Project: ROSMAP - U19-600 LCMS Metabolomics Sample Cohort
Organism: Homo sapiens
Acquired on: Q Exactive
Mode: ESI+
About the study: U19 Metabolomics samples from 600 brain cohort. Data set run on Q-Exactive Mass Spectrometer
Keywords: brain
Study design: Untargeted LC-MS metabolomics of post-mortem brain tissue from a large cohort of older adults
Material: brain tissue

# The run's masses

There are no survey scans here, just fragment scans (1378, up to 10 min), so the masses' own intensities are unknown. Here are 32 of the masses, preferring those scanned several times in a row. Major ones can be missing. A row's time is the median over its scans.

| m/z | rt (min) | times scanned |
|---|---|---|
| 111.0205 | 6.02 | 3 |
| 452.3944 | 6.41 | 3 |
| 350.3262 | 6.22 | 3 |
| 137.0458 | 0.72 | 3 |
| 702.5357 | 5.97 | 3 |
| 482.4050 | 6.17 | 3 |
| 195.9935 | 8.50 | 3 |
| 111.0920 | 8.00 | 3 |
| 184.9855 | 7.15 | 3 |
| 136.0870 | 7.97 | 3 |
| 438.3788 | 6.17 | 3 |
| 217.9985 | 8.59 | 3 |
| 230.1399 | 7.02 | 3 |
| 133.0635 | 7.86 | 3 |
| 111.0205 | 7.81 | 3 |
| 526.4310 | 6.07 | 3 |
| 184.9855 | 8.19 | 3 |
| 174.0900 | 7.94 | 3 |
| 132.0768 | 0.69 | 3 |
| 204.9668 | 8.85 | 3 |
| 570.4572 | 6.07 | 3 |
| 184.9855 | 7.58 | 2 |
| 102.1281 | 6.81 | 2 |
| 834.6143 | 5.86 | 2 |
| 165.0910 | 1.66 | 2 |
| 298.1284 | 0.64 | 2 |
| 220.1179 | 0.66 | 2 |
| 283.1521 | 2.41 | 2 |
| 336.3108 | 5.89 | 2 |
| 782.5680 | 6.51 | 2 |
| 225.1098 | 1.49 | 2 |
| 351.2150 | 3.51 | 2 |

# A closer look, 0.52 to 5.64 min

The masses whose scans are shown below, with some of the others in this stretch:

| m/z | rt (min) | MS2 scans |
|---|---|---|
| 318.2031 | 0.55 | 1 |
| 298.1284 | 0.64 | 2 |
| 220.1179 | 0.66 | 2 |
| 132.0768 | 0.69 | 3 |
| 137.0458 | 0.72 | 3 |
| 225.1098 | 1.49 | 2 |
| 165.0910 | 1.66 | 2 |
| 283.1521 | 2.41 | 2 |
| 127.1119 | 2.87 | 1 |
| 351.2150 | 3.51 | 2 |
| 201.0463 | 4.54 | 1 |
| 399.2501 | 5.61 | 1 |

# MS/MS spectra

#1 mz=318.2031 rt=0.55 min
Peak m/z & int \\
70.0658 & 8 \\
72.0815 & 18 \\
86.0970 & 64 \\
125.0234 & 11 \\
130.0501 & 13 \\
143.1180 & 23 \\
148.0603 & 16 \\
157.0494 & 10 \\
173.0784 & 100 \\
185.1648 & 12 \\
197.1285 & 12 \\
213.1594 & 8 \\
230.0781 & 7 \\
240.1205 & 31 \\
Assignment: Tentative composition C14H28N3O5+. A better scan would help confirm this. Estimated probability 0.63.
Fragment ions:
213.1594: C11H21N2O2+
197.1285: C10H17N2O2+
185.1648: C10H21N2O+
157.0494: C7H9O4+
148.0603: C5H10NO4+
143.1180: C7H15N2O+
130.0501: C5H8NO3+
125.0234: C6H5O3+
86.0970: C5H12N+
72.0815: C4H10N+
70.0658: C4H8N+
Structure candidates for C14H27N3O5 [M+H]+, most likely first:
Val-Ile-Ser, CCC(C)C(NC(=O)C(N)C(C)C)C(=O)NC(CO)C(=O)O (0.07)
Val-Leu-Ser, CC(C)CC(NC(=O)C(N)C(C)C)C(=O)NC(CO)C(=O)O (0.03)
Ile-Val-Ser, CCC(C)C(N)C(=O)NC(C(=O)NC(CO)C(=O)O)C(C)C (0.03)
none of these (0.87)

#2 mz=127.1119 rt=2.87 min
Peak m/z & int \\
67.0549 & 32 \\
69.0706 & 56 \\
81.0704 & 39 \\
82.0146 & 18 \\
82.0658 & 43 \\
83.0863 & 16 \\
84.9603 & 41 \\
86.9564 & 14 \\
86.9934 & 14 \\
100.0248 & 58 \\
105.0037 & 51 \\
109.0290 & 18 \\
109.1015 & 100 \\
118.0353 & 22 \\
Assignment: Ion formula C8H15O+; adduct and structure open. Some main peaks are unassigned, so the spectrum may be mixed.

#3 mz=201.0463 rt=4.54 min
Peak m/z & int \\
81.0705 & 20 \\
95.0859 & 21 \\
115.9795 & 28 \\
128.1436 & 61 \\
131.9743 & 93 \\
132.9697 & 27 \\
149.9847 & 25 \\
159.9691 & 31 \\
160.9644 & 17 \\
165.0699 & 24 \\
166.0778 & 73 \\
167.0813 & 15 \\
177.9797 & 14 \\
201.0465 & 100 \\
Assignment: Neutral losses: HCl to 165.0699. Formula: undetermined. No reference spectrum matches.

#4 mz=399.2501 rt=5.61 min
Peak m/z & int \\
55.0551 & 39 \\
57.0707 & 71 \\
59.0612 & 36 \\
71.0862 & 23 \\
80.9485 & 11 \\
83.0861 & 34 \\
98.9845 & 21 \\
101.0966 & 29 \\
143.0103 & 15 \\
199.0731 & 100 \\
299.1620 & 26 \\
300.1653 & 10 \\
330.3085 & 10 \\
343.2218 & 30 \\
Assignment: Likely Tri(butoxyethyl)phosphate, CCCCOCCOP(=O)(OCCOCCCC)OCCOCCCC (C18H39O7P, [M+H]+). Estimated probability 0.80.
Fragment ions:
299.1620: C12H28O6P+
199.0731: C6H16O5P+
143.0103: C2H8O5P+
101.0966: C6H13O+
98.9845: H4O4P+
83.0861: C6H11+
71.0862: C5H11+
57.0707: C4H9+
55.0551: C4H7+
Structure candidates for C18H39O7P [M+H]+, most likely first:
Tri(butoxyethyl)phosphate, CCCCOCCOP(=O)(OCCOCCCC)OCCOCCCC (0.80)
tris[2-(2-methylpropoxy)ethyl] phosphate, CC(C)COCCOP(=O)(OCCOCC(C)C)OCCOCC(C)C (0.04)
none of these (0.16)

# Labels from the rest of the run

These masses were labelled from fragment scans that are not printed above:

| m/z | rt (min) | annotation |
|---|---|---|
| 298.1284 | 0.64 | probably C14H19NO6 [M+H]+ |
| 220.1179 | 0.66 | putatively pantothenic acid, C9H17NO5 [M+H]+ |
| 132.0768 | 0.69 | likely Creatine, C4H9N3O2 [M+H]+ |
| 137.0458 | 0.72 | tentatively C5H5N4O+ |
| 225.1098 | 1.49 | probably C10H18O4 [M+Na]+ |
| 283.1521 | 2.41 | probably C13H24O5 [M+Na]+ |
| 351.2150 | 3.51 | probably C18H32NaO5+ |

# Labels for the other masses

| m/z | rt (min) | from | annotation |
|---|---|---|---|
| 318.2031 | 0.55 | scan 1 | tentatively C14H28N3O5+ |
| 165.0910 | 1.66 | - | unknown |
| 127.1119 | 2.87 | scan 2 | probably C8H15O+ (the spectrum may be mixed) |
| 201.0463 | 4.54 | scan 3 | unknown |
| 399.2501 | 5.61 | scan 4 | likely Tri(butoxyethyl)phosphate, C18H39O7P [M+H]+, usually a lab contaminant |